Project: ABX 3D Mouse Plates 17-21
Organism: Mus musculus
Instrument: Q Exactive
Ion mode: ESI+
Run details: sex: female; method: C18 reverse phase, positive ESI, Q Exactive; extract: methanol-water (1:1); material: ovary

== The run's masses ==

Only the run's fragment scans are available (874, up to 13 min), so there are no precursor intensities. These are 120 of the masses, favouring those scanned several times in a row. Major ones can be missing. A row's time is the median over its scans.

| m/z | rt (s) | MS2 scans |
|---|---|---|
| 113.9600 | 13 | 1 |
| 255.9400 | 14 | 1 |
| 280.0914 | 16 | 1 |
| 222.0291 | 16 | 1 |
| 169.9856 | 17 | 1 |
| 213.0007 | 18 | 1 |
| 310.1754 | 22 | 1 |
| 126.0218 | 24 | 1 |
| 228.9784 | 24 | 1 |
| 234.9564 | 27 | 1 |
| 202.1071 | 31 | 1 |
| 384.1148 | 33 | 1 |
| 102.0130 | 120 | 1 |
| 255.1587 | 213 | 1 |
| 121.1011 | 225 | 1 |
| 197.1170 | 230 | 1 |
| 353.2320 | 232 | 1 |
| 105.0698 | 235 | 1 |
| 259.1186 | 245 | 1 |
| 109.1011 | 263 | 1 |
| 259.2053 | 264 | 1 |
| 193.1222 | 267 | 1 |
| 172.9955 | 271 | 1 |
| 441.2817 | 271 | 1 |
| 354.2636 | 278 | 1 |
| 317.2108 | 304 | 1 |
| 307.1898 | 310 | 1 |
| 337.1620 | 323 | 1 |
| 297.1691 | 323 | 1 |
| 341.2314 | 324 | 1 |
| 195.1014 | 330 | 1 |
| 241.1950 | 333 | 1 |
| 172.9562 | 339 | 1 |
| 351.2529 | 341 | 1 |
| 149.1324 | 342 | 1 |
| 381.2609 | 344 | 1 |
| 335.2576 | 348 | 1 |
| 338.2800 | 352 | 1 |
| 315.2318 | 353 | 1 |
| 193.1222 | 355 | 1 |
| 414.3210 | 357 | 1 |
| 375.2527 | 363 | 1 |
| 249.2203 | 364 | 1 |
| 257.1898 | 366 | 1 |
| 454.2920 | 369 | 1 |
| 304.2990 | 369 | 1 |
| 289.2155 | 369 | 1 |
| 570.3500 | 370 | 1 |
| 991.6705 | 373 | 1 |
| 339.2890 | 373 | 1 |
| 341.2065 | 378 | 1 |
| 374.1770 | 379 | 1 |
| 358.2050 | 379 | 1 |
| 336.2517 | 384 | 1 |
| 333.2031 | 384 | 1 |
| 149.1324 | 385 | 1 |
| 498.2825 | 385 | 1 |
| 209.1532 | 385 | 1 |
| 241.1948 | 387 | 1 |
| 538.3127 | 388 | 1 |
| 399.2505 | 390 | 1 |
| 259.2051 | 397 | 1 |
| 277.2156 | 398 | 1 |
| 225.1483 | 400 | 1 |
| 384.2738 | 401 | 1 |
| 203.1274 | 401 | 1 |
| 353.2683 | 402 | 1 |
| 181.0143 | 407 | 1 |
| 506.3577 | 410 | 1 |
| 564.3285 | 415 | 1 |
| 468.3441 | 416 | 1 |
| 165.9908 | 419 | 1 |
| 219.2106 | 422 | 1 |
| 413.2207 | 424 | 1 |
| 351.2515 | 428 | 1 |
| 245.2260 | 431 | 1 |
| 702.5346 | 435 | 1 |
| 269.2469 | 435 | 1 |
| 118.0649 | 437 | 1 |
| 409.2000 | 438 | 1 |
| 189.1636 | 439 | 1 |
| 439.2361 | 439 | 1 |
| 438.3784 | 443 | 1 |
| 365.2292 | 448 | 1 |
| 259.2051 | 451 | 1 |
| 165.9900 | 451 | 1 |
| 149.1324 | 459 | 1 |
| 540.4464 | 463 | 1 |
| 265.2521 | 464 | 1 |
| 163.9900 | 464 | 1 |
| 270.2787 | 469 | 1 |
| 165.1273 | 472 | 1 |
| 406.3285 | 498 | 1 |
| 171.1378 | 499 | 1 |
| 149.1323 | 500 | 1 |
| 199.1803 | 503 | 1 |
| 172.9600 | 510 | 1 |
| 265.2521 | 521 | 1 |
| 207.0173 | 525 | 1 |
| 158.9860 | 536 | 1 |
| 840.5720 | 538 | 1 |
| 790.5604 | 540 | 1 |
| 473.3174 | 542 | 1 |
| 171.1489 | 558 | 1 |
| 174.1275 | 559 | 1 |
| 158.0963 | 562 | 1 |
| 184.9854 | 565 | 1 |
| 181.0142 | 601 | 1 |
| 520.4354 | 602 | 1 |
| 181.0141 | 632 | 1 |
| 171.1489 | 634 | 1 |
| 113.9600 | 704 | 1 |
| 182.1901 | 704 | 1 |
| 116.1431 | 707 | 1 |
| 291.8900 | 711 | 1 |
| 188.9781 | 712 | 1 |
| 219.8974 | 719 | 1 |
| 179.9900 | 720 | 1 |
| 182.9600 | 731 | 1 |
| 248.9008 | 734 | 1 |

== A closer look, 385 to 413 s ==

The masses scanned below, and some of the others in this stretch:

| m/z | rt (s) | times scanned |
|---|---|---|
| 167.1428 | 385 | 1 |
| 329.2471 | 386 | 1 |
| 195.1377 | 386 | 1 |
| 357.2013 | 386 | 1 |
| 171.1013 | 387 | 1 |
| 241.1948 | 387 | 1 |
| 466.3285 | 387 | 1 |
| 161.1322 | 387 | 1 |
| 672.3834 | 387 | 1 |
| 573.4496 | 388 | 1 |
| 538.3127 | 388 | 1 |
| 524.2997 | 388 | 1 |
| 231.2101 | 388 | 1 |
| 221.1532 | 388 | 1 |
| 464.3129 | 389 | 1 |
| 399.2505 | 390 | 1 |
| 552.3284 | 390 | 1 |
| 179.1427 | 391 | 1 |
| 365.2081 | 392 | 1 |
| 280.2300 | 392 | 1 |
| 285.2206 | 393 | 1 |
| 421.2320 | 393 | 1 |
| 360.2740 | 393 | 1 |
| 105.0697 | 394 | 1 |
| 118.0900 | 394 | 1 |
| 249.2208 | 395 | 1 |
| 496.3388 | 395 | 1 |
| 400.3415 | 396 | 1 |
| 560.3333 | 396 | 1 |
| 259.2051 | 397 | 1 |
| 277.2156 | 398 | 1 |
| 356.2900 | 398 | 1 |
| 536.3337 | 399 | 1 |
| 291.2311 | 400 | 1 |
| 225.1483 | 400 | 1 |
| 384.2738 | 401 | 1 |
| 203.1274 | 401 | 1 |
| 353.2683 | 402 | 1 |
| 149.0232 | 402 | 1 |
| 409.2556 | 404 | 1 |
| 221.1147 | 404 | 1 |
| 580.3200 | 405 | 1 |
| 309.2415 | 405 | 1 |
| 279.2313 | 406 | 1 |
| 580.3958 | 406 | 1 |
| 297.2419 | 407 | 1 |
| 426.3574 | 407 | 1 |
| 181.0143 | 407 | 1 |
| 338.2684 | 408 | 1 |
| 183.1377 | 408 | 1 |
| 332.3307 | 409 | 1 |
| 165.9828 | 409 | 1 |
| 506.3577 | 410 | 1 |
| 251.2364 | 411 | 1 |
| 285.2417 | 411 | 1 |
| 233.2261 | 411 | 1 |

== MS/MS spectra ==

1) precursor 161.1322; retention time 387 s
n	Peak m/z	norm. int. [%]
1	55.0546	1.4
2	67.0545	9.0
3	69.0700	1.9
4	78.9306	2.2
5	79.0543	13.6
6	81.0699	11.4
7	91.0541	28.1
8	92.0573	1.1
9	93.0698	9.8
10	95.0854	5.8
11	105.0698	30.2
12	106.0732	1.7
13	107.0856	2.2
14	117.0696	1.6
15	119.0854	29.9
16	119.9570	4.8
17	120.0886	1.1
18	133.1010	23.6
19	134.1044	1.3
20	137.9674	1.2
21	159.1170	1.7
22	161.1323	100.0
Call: The ion is C12H17+. Estimated probability 0.99.
Peaks: m/z 161.1323 C12H17+ precursor; m/z 133.1010 C10H13+ (loss of C2H4); m/z 119.0854 C9H11+ (loss of C3H6); m/z 117.0696 C9H9+ (loss of C3H8); m/z 107.0856 C8H11+ (loss of C4H6); m/z 105.0698 C8H9+ (loss of C4H8); m/z 95.0854 C7H11+ (loss of C5H6); m/z 93.0698 C7H9+ (loss of C5H8); m/z 91.0541 C7H7+ (loss of C5H10); m/z 81.0699 C6H9+ (loss of C6H8); m/z 79.0543 C6H7+ (loss of C6H10); m/z 69.0700 C5H9+ (loss of C7H8); m/z 67.0545 C5H7+ (loss of C7H10); m/z 55.0546 C4H7+

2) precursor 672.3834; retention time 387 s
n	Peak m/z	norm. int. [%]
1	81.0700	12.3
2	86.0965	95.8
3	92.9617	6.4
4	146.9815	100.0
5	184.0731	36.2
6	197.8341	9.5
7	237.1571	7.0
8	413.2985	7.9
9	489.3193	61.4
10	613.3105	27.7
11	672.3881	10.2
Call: Probably PC 24:2;O2, C32H60NO10P, as [M+Na]+. Estimated probability 0.87.
Peaks: m/z 672.3881 C32H60NNaO10P+ precursor; m/z 613.3105 C29H51NaO10P+ (loss of C3H9N); m/z 146.9815 C2H5NaO4P+; m/z 86.0965 C5H12N+; m/z 81.0700 C6H9+

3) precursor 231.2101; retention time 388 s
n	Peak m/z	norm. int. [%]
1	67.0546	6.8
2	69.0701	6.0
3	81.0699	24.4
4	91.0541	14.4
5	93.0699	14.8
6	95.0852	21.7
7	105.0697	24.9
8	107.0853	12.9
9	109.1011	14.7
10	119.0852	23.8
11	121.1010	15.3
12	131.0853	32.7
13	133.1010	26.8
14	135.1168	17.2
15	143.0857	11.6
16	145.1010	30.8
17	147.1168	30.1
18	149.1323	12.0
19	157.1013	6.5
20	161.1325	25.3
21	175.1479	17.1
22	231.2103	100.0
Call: The ion is C17H27+. Estimated probability 1.00.
Peaks: m/z 231.2103 C17H27+ precursor; m/z 175.1479 C13H19+ (loss of C4H8); m/z 161.1325 C12H17+ (loss of C5H10); m/z 149.1323 C11H17+ (loss of C6H10); m/z 147.1168 C11H15+ (loss of C6H12); m/z 145.1010 C11H13+ (loss of C6H14); m/z 135.1168 C10H15+ (loss of C7H12); m/z 133.1010 C10H13+ (loss of C7H14); m/z 131.0853 C10H11+; m/z 121.1010 C9H13+; m/z 119.0852 C9H11+; m/z 109.1011 C8H13+; m/z 107.0853 C8H11+; m/z 105.0697 C8H9+; m/z 95.0852 C7H11+; m/z 93.0699 C7H9+; m/z 91.0541 C7H7+; m/z 81.0699 C6H9+; m/z 69.0701 C5H9+; m/z 67.0546 C5H7+

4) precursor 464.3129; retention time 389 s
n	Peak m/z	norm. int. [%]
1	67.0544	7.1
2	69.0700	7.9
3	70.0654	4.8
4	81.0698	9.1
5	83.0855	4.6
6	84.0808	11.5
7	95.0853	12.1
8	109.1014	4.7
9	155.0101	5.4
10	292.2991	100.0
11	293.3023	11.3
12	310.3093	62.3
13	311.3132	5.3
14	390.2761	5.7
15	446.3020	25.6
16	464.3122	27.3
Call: C23H47NO6P+; most likely C23H46NO6P as [M+H]+. No structure assigned. Estimated probability 0.98. Likely class: Glycerophospholipids.
Peaks: m/z 464.3122 C23H47NO6P+ precursor; m/z 446.3020 C23H45NO5P+ (loss of H2O); m/z 390.2761 C20H41NO4P+ (loss of C3H6O2); m/z 310.3093 C20H40NO+; m/z 292.2991 C20H38N+; m/z 155.0101 C3H8O5P+; m/z 109.1014 C8H13+; m/z 95.0853 C7H11+; m/z 84.0808 C5H10N+; m/z 83.0855 C6H11+; m/z 81.0698 C6H9+; m/z 70.0654 C4H8N+; m/z 69.0700 C5H9+; m/z 67.0544 C5H7+
Chance of each structure for C23H46NO6P [M+H]+: CCCCCC=CCC=CCCCCCCCCNCCOP(=O)(O)OCC(O)CO (in silico) (0.13); none of these (0.87)

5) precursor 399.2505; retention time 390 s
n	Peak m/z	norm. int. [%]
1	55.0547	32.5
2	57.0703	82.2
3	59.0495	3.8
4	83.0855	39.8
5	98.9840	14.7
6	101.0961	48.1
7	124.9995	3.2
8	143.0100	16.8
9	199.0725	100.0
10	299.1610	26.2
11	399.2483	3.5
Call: [M+H]+ of C18H39O7P: Tri(butoxyethyl)phosphate, CCCCOCCOP(=O)(OCCOCCCC)OCCOCCCC. Estimated probability 0.97. Likely class: Organic phosphoric acids and derivatives.
Peaks: m/z 399.2483 C18H40O7P+ precursor; m/z 299.1610 C12H28O6P+ from *OP(=O)(OCCOCCCC)OCCOCCCC; m/z 199.0725 C6H16O5P+; m/z 143.0100 C2H8O5P+; m/z 101.0961 C6H13O+ from *CCOCCCC; m/z 98.9840 H4O4P+; m/z 83.0855 C6H11+; m/z 57.0703 C4H9+ from *CCCC; m/z 55.0547 C4H7+
Chance of each structure for C18H39O7P [M+H]+: Tri(butoxyethyl)phosphate, CCCCOCCOP(=O)(OCCOCCCC)OCCOCCCC (0.97); none of these (0.03)

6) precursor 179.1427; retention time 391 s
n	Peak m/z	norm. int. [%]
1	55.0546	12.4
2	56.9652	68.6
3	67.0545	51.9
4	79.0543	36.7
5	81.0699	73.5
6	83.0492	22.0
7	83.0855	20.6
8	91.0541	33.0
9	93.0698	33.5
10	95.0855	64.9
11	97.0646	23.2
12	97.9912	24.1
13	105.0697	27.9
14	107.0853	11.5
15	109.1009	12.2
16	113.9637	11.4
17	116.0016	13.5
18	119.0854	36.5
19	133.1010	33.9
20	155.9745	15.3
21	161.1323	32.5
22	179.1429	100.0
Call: The ion is C12H19O+. Estimated probability 0.99.
Peaks: m/z 179.1429 C12H19O+ precursor; m/z 161.1323 C12H17+ (loss of H2O); m/z 133.1010 C10H13+ (loss of C2H6O); m/z 119.0854 C9H11+ (loss of C3H8O); m/z 109.1009 C8H13+ (loss of C4H6O); m/z 107.0853 C8H11+ (loss of C4H8O); m/z 105.0697 C8H9+ (loss of C4H10O); m/z 97.0646 C6H9O+ (loss of C6H10); m/z 95.0855 C7H11+ (loss of C5H8O); m/z 93.0698 C7H9+ (loss of C5H10O); m/z 91.0541 C7H7+ (loss of C5H12O); m/z 83.0855 C6H11+ (loss of C6H8O); m/z 83.0492 C5H7O+ (loss of C7H12); m/z 81.0699 C6H9+ (loss of C6H10O); m/z 79.0543 C6H7+; m/z 67.0545 C5H7+; m/z 55.0546 C4H7+

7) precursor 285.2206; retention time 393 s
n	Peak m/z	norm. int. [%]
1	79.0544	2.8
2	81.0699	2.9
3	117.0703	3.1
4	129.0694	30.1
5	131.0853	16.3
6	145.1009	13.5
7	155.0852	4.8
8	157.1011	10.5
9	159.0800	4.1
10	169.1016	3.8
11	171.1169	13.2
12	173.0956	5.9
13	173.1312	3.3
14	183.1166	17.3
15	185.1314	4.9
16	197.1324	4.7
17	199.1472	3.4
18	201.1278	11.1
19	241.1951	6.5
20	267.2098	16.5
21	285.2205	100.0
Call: The ion is C20H29O+. Estimated probability 1.00.
Peaks: m/z 285.2205 C20H29O+ precursor; m/z 267.2098 C20H27+ (loss of H2O); m/z 241.1951 C18H25+ (loss of C2H4O); m/z 201.1278 C14H17O+ (loss of C6H12); m/z 199.1472 C15H19+ (loss of C5H10O); m/z 197.1324 C15H17+ (loss of C5H12O); m/z 185.1314 C14H17+; m/z 183.1166 C14H15+; m/z 173.0956 C12H13O+; m/z 171.1169 C13H15+; m/z 169.1016 C13H13+; m/z 159.0800 C11H11O+; m/z 157.1011 C12H13+; m/z 155.0852 C12H11+; m/z 145.1009 C11H13+; m/z 131.0853 C10H11+; m/z 129.0694 C10H9+; m/z 117.0703 C9H9+; m/z 81.0699 C6H9+; m/z 79.0544 C6H7+

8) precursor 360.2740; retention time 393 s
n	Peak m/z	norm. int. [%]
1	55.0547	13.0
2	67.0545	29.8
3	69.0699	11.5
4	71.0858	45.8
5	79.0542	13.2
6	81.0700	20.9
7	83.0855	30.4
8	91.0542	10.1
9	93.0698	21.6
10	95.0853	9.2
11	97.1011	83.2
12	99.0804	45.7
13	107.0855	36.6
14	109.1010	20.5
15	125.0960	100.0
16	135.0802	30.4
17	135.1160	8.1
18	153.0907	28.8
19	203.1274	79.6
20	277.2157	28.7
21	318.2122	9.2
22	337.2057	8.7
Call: Best ion formula, uncertain: C19H38NO5+. Estimated probability 0.89.
Peaks: m/z 277.2157 C18H29O2+; m/z 203.1274 C10H19O4+; m/z 153.0907 C9H13O2+; m/z 135.1160 C10H15+; m/z 135.0802 C9H11O+; m/z 125.0960 C8H13O+; m/z 109.1010 C8H13+; m/z 107.0855 C8H11+; m/z 99.0804 C6H11O+; m/z 97.1011 C7H13+; m/z 95.0853 C7H11+; m/z 93.0698 C7H9+; m/z 91.0542 C7H7+; m/z 83.0855 C6H11+; m/z 81.0700 C6H9+; m/z 79.0542 C6H7+; m/z 71.0858 C5H11+; m/z 69.0699 C5H9+; m/z 67.0545 C5H7+; m/z 55.0547 C4H7+

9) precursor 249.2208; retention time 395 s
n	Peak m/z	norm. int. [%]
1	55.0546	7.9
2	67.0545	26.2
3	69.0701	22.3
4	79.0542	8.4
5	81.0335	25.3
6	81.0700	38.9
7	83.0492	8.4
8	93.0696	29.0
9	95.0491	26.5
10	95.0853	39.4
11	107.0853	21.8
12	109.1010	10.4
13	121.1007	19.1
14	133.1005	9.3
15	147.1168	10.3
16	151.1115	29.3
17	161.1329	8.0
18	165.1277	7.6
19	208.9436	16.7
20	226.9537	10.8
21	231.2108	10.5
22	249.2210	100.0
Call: The ion is C17H29O+. Estimated probability 0.98.
Peaks: m/z 249.2210 C17H29O+ precursor; m/z 231.2108 C17H27+ (loss of H2O); m/z 165.1277 C11H17O+ (loss of C6H12); m/z 161.1329 C12H17+ (loss of C5H12O); m/z 151.1115 C10H15O+ (loss of C7H14); m/z 147.1168 C11H15+; m/z 133.1005 C10H13+; m/z 121.1007 C9H13+; m/z 109.1010 C8H13+; m/z 107.0853 C8H11+; m/z 95.0853 C7H11+; m/z 95.0491 C6H7O+; m/z 93.0696 C7H9+; m/z 83.0492 C5H7O+; m/z 81.0700 C6H9+; m/z 81.0335 C5H5O+; m/z 79.0542 C6H7+; m/z 69.0701 C5H9+; m/z 67.0545 C5H7+; m/z 55.0546 C4H7+

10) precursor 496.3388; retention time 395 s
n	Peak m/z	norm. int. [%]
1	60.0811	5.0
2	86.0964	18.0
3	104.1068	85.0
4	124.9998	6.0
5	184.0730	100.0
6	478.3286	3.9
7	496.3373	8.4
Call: Lipid: LPC 16:0 (C24H50NO7P, [M+H]+). The spectrum gives chain length, not branching or attachment site.
Peaks: m/z 496.3373 C24H51NO7P+ precursor; m/z 184.0730 C5H15NO4P+; m/z 124.9998 C2H6O4P+; m/z 104.1068 C5H14NO+; m/z 86.0964 C5H12N+; m/z 60.0811 C3H10N+

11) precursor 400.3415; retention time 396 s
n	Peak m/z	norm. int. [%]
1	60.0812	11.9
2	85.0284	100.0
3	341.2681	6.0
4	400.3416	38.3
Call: The ion is C23H46NO4+. Estimated probability 1.00. Likely class: Fatty Acyls.
Peaks: m/z 400.3416 C23H46NO4+ precursor; m/z 341.2681 C20H37O4+ (loss of C3H9N); m/z 85.0284 C4H5O2+; m/z 60.0812 C3H10N+

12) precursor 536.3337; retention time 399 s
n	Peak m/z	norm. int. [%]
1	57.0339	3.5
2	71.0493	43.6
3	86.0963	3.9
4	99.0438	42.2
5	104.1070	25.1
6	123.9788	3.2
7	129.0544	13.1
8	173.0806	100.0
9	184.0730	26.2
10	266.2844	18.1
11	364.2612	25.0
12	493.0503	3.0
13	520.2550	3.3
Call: The ion is C26H51NO8P+. Estimated probability 0.98. Likely class: Glycerophospholipids.
Peaks: m/z 364.2612 C18H39NO4P+; m/z 266.2844 C18H36N+; m/z 184.0730 C5H15NO4P+; m/z 173.0806 C8H13O4+; m/z 129.0544 C6H9O3+; m/z 104.1070 C5H14NO+; m/z 99.0438 C5H7O2+; m/z 71.0493 C4H7O+

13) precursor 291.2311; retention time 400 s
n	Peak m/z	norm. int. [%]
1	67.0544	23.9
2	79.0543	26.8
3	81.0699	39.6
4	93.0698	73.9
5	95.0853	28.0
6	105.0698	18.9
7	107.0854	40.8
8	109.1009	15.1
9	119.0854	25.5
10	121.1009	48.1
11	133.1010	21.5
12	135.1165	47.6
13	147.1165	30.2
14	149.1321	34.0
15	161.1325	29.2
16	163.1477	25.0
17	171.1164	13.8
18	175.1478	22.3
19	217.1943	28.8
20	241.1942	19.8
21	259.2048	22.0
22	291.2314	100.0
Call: The ion is C19H31O2+. Estimated probability 1.00. Likely class: Fatty Acyls.
Peaks: m/z 291.2314 C19H31O2+ precursor; m/z 259.2048 C18H27O+ (loss of CH4O); m/z 241.1942 C18H25+; m/z 217.1943 C16H25+ (loss of C3H6O2); m/z 175.1478 C13H19+; m/z 163.1477 C12H19+; m/z 161.1325 C12H17+; m/z 149.1321 C11H17+; m/z 147.1165 C11H15+; m/z 135.1165 C10H15+; m/z 133.1010 C10H13+; m/z 121.1009 C9H13+; m/z 119.0854 C9H11+; m/z 109.1009 C8H13+; m/z 107.0854 C8H11+; m/z 105.0698 C8H9+; m/z 95.0853 C7H11+; m/z 93.0698 C7H9+; m/z 81.0699 C6H9+; m/z 79.0543 C6H7+; m/z 67.0544 C5H7+

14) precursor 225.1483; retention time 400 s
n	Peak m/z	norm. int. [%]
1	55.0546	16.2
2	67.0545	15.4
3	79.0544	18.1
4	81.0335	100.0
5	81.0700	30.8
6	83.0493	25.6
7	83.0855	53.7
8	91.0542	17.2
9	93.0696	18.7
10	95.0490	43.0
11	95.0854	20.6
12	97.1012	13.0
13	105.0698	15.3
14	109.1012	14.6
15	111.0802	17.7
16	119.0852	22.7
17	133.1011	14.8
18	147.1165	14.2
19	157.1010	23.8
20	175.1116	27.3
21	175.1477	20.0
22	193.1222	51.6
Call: C13H21O3+; most likely C13H20O3 as [M+H]+. No structure assigned. Estimated probability 0.96.
Peaks: m/z 193.1222 C12H17O2+ (loss of CH4O); m/z 175.1116 C12H15O+; m/z 157.1010 C12H13+; m/z 147.1165 C11H15+ (loss of C2H6O3); m/z 133.1011 C10H13+ (loss of C3H8O3); m/z 119.0852 C9H11+; m/z 111.0802 C7H11O+; m/z 109.1012 C8H13+; m/z 105.0698 C8H9+; m/z 97.1012 C7H13+; m/z 95.0854 C7H11+; m/z 95.0490 C6H7O+; m/z 93.0696 C7H9+; m/z 91.0542 C7H7+; m/z 83.0855 C6H11+; m/z 83.0493 C5H7O+; m/z 81.0700 C6H9+; m/z 81.0335 C5H5O+; m/z 79.0544 C6H7+; m/z 67.0545 C5H7+; m/z 55.0546 C4H7+
Chance of each structure for C13H20O3 [M+H]+: methyl 8-(furan-2-yl)octanoate, COC(=O)CCCCCCCc1ccco1 (0.35); none of these (0.65)

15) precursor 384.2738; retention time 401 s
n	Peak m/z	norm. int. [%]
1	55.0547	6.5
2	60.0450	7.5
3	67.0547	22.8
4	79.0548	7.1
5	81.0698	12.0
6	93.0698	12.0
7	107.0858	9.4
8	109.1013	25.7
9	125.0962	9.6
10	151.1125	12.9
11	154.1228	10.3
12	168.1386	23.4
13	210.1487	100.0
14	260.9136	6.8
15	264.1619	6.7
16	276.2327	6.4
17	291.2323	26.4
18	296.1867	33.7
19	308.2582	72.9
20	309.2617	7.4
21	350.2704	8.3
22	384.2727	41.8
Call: The ion is C21H38NO5+. Estimated probability 0.96.
Peaks: m/z 384.2727 C21H38NO5+ precursor; m/z 308.2582 C19H34NO2+ (loss of C2H4O3); m/z 291.2323 C19H31O2+ (loss of C2H7NO3); m/z 276.2327 C18H30NO+; m/z 210.1487 C12H20NO2+; m/z 168.1386 C10H18NO+; m/z 154.1228 C9H16NO+; m/z 151.1125 C10H15O+; m/z 125.0962 C8H13O+; m/z 109.1013 C8H13+; m/z 107.0858 C8H11+; m/z 93.0698 C7H9+; m/z 81.0698 C6H9+; m/z 79.0548 C6H7+; m/z 67.0547 C5H7+; m/z 60.0450 C2H6NO+; m/z 55.0547 C4H7+

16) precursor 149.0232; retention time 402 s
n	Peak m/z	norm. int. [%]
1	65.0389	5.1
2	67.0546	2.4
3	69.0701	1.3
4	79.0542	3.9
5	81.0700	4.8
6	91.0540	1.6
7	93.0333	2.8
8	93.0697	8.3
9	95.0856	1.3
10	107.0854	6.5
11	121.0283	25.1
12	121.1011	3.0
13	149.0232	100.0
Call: The ion is C8H5O3+. Estimated probability 1.00.
Peaks: m/z 149.0232 C8H5O3+ precursor; m/z 121.0283 C7H5O2+ (loss of CO); m/z 93.0333 C6H5O+ (loss of C2O2); m/z 65.0389 C5H5+ (loss of C3O3)

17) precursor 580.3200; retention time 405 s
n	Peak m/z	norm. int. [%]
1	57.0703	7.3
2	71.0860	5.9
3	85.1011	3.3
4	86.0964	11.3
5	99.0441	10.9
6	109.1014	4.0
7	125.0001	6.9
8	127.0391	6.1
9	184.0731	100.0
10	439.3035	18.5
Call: By mass alone: 127.0391 C6H7O3+, 99.0441 C5H7O2+, 86.0964 C5H12N+, 71.0860 C5H11+, 57.0703 C4H9+.

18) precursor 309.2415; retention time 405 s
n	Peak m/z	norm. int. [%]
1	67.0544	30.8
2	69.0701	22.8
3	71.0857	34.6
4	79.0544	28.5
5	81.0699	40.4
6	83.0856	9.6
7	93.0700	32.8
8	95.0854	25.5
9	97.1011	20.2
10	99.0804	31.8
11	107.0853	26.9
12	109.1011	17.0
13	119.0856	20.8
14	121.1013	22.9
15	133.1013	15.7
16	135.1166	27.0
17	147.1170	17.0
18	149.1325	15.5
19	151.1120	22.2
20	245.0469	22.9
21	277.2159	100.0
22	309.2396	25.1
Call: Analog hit: FA 18:3;O | [M+H]+ | delta +14.0157 | +CH2. Ion C19H33O3+, neutral C19H32O3. Suggests one more CH2 (methylated form or homolog). Treat the relationship as a lead only.
Peaks: m/z 309.2396 C19H33O3+ precursor; m/z 277.2159 C18H29O2+ (loss of CH4O); m/z 151.1120 C10H15O+; m/z 149.1325 C11H17+; m/z 147.1170 C11H15+; m/z 135.1166 C10H15+; m/z 133.1013 C10H13+; m/z 121.1013 C9H13+; m/z 119.0856 C9H11+; m/z 109.1011 C8H13+; m/z 107.0853 C8H11+; m/z 99.0804 C6H11O+; m/z 97.1011 C7H13+; m/z 95.0854 C7H11+; m/z 93.0700 C7H9+; m/z 83.0856 C6H11+; m/z 81.0699 C6H9+; m/z 79.0544 C6H7+; m/z 71.0857 C5H11+; m/z 69.0701 C5H9+; m/z 67.0544 C5H7+

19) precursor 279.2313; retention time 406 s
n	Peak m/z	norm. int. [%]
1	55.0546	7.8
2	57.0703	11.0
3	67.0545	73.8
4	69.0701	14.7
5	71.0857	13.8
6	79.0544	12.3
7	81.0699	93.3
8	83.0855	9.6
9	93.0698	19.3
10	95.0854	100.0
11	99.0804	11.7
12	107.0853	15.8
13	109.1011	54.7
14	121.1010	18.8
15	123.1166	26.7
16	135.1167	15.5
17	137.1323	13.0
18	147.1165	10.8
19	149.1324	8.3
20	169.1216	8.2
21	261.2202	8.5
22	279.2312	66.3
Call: The ion is C18H31O2+. Estimated probability 1.00. Likely class: Fatty Acyls.
Peaks: m/z 279.2312 C18H31O2+ precursor; m/z 261.2202 C18H29O+ (loss of H2O); m/z 169.1216 C10H17O2+; m/z 149.1324 C11H17+; m/z 147.1165 C11H15+; m/z 137.1323 C10H17+; m/z 135.1167 C10H15+; m/z 123.1166 C9H15+; m/z 121.1010 C9H13+; m/z 109.1011 C8H13+; m/z 107.0853 C8H11+; m/z 99.0804 C6H11O+; m/z 95.0854 C7H11+; m/z 93.0698 C7H9+; m/z 83.0855 C6H11+; m/z 81.0699 C6H9+; m/z 79.0544 C6H7+; m/z 71.0857 C5H11+; m/z 69.0701 C5H9+; m/z 67.0545 C5H7+; m/z 57.0703 C4H9+; m/z 55.0546 C4H7+

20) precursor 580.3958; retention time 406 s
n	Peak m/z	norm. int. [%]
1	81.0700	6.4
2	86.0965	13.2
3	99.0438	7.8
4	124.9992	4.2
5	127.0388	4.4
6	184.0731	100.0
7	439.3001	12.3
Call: The ion is C29H59NO8P+. Estimated probability 1.00. Likely class: Glycerophospholipids.
Peaks: m/z 184.0731 C5H15NO4P+; m/z 127.0388 C6H7O3+; m/z 124.9992 C2H6O4P+; m/z 99.0438 C5H7O2+; m/z 86.0965 C5H12N+; m/z 81.0700 C6H9+

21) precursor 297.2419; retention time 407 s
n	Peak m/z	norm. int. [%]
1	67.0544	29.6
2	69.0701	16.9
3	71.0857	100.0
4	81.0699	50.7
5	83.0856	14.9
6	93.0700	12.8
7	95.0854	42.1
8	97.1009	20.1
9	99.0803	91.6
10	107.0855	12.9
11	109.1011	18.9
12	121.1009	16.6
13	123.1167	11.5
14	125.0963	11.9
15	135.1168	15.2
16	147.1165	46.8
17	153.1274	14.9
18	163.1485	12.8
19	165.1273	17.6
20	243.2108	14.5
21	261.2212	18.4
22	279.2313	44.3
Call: The ion is C18H33O3+. Estimated probability 1.00.
Peaks: m/z 279.2313 C18H31O2+ (loss of H2O); m/z 261.2212 C18H29O+ (loss of 2 H2O); m/z 243.2108 C18H27+ (loss of 3 H2O); m/z 165.1273 C11H17O+; m/z 163.1485 C12H19+; m/z 153.1274 C10H17O+; m/z 147.1165 C11H15+; m/z 135.1168 C10H15+; m/z 125.0963 C8H13O+; m/z 123.1167 C9H15+; m/z 121.1009 C9H13+; m/z 109.1011 C8H13+; m/z 107.0855 C8H11+; m/z 99.0803 C6H11O+; m/z 97.1009 C7H13+; m/z 95.0854 C7H11+; m/z 93.0700 C7H9+; m/z 83.0856 C6H11+; m/z 81.0699 C6H9+; m/z 71.0857 C5H11+; m/z 69.0701 C5H9+; m/z 67.0544 C5H7+

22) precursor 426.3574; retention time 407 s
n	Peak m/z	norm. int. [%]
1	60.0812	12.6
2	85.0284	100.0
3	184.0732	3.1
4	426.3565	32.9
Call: The ion is C25H48NO4+. Estimated probability 1.00. Likely class: Fatty Acyls.
Peaks: m/z 426.3565 C25H48NO4+ precursor; m/z 85.0284 C4H5O2+; m/z 60.0812 C3H10N+

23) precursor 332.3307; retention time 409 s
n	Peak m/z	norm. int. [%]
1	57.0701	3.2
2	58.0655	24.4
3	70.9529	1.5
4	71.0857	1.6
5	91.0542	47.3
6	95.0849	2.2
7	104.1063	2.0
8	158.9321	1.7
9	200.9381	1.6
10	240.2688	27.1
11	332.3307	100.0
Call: The ion is C23H42N+. Estimated probability 1.00. Likely class: Benzene and substituted derivatives.
Peaks: m/z 332.3307 C23H42N+ precursor; m/z 240.2688 C16H34N+ (loss of C7H8); m/z 95.0849 C7H11+; m/z 91.0542 C7H7+; m/z 58.0655 C3H8N+; m/z 57.0701 C4H9+

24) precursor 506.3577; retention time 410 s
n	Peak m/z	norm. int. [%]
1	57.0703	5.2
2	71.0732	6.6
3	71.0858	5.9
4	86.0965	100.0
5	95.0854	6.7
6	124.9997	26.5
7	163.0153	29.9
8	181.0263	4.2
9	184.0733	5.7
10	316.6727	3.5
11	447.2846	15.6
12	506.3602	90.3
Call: The ion is C26H53NO6P+. Estimated probability 1.00. Likely class: Glycerophospholipids.
Peaks: m/z 506.3602 C26H53NO6P+ precursor; m/z 184.0733 C5H15NO4P+; m/z 181.0263 C5H10O5P+; m/z 163.0153 C5H8O4P+; m/z 124.9997 C2H6O4P+; m/z 95.0854 C7H11+; m/z 86.0965 C5H12N+; m/z 71.0858 C5H11+; m/z 57.0703 C4H9+

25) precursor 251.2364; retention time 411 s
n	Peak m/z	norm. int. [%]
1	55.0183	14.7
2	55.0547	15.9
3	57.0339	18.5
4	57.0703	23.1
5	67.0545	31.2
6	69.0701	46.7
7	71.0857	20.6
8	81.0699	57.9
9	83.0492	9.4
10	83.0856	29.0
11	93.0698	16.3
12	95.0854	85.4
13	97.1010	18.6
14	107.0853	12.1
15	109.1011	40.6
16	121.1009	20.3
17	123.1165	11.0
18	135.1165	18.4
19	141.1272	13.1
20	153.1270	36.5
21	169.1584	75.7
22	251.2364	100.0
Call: C17H31O+; most likely C17H30O as [M+H]+. No structure assigned. Estimated probability 0.85. Likely class: Organooxygen compounds.
Peaks: m/z 251.2364 C17H31O+ precursor; m/z 169.1584 C11H21O+ (loss of C6H10); m/z 153.1270 C10H17O+ (loss of C7H14); m/z 141.1272 C9H17O+; m/z 135.1165 C10H15+; m/z 123.1165 C9H15+; m/z 121.1009 C9H13+; m/z 109.1011 C8H13+; m/z 107.0853 C8H11+; m/z 97.1010 C7H13+; m/z 95.0854 C7H11+; m/z 93.0698 C7H9+; m/z 83.0856 C6H11+; m/z 83.0492 C5H7O+; m/z 81.0699 C6H9+; m/z 71.0857 C5H11+; m/z 69.0701 C5H9+; m/z 67.0545 C5H7+; m/z 57.0703 C4H9+; m/z 57.0339 C3H5O+; m/z 55.0547 C4H7+; m/z 55.0183 C3H3O+
Chance of each structure for C17H30O [M+H]+: CCCCCCCCC(=O)C=CC1CCCCC1 (in silico) (0.11); none of these (0.89)

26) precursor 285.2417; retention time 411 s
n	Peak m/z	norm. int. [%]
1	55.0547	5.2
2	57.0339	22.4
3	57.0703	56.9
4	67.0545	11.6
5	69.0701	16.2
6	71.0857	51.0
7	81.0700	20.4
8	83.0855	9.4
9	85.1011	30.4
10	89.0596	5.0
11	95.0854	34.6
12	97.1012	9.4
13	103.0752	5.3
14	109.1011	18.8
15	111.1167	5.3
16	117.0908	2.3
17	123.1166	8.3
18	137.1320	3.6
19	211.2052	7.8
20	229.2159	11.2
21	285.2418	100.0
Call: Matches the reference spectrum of MG 14:0: C17H34O4, ion [M+H-H2O]+. Class: monoacylglycerol.
Peaks: m/z 285.2418 C17H33O3+ precursor; m/z 229.2159 C14H29O2+ (loss of C3H4O); m/z 211.2052 C14H27O+ (loss of C3H6O2); m/z 137.1320 C10H17+; m/z 123.1166 C9H15+; m/z 117.0908 C6H13O2+; m/z 111.1167 C8H15+; m/z 109.1011 C8H13+; m/z 103.0752 C5H11O2+; m/z 97.1012 C7H13+; m/z 95.0854 C7H11+; m/z 85.1011 C6H13+; m/z 83.0855 C6H11+; m/z 81.0700 C6H9+; m/z 71.0857 C5H11+; m/z 69.0701 C5H9+; m/z 67.0545 C5H7+; m/z 57.0703 C4H9+; m/z 57.0339 C3H5O+; m/z 55.0547 C4H7+

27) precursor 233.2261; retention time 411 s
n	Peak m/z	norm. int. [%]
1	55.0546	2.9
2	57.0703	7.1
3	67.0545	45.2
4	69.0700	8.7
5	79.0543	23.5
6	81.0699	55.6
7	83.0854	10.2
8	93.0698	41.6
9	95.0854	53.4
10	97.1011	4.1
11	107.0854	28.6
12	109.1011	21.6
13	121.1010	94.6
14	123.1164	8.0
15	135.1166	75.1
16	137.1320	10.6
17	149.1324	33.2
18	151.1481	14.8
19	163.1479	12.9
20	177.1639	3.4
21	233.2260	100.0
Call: Comes out with scan 25, and the two masses fit one molecule, C17H30O, as [M+H]+ there and [M+H-H2O]+ here. So this ion is probably C17H29+.
Peaks: m/z 233.2260 C17H29+ precursor; m/z 163.1479 C12H19+ (loss of C5H10); m/z 151.1481 C11H19+ (loss of C6H10); m/z 149.1324 C11H17+ (loss of C6H12); m/z 137.1320 C10H17+ (loss of C7H12); m/z 135.1166 C10H15+ (loss of C7H14); m/z 123.1164 C9H15+; m/z 121.1010 C9H13+; m/z 109.1011 C8H13+; m/z 107.0854 C8H11+; m/z 97.1011 C7H13+; m/z 95.0854 C7H11+; m/z 93.0698 C7H9+; m/z 83.0854 C6H11+; m/z 81.0699 C6H9+; m/z 79.0543 C6H7+; m/z 69.0700 C5H9+; m/z 67.0545 C5H7+; m/z 57.0703 C4H9+

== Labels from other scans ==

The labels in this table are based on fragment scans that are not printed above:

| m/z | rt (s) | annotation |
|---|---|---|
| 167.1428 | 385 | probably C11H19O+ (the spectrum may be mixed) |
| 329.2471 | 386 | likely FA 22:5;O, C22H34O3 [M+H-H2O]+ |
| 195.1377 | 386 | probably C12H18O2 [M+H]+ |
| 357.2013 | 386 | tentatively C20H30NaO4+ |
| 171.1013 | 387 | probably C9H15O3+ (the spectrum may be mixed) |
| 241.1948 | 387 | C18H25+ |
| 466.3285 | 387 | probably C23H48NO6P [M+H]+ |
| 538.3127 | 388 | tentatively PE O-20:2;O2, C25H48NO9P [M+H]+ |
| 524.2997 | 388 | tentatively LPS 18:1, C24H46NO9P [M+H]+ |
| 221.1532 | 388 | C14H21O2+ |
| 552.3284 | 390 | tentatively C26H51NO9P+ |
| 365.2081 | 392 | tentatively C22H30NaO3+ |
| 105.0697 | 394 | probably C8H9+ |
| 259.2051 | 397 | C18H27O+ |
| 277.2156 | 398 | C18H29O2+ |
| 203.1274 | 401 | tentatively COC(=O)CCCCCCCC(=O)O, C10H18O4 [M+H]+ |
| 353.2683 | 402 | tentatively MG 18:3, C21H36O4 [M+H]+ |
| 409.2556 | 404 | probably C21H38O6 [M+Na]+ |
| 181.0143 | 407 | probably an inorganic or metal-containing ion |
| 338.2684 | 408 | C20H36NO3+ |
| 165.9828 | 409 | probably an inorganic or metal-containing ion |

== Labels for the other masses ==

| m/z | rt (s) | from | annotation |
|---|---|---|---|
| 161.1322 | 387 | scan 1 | C12H17+ |
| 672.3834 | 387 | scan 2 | likely PC 24:2;O2, C32H60NO10P [M+Na]+ |
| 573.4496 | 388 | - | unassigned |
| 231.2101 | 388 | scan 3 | C17H27+ |
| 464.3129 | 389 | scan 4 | probably C23H46NO6P [M+H]+ |
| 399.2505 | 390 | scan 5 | Tri(butoxyethyl)phosphate, C18H39O7P [M+H]+, usually a lab contaminant |
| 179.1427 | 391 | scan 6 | C12H19O+ |
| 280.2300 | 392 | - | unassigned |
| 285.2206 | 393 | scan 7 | C20H29O+ |
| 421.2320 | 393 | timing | probably [M+Na]+ of the molecule that gives 399.2505 (Tri(butoxyethyl)phosphate), usually a lab contaminant |
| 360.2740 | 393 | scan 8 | tentatively C19H38NO5+ |
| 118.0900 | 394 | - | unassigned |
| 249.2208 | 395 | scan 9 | C17H29O+ |
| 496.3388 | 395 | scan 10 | LPC 16:0, C24H50NO7P [M+H]+ |
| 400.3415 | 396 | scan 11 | C23H46NO4+ |
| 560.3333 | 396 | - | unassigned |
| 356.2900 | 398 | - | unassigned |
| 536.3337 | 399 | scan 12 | C26H51NO8P+ |
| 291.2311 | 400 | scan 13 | C19H31O2+ |
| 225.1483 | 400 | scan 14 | probably C13H20O3 [M+H]+ |
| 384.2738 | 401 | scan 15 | C21H38NO5+ |
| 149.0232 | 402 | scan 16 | C8H5O3+ |
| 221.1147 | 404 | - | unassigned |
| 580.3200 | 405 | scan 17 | unassigned |
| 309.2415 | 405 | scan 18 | probably C19H32O3 [M+H]+ |
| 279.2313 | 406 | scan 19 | C18H31O2+ |
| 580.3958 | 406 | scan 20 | C29H59NO8P+ |
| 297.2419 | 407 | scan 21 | C18H33O3+ |
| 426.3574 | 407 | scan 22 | C25H48NO4+ |
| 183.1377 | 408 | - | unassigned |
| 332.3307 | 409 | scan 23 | C23H42N+ |
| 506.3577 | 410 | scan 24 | C26H53NO6P+ |
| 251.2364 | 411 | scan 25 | probably C17H30O [M+H]+ |
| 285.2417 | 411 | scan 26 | putatively MG 14:0, C17H34O4 [M+H-H2O]+ |
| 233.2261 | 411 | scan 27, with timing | probably [M+H-H2O]+ of the molecule that gives 251.2364 (C17H30O) |

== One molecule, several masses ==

- At 390 s, 2 masses probably come from one molecule, Tri(butoxyethyl)phosphate (C18H39O7P), usually a lab contaminant: 399.2505 [M+H]+ and 421.2320 [M+Na]+.
- At 411 s, 2 masses probably come from one molecule, C17H30O: 251.2364 [M+H]+ and 233.2261 [M+H-H2O]+.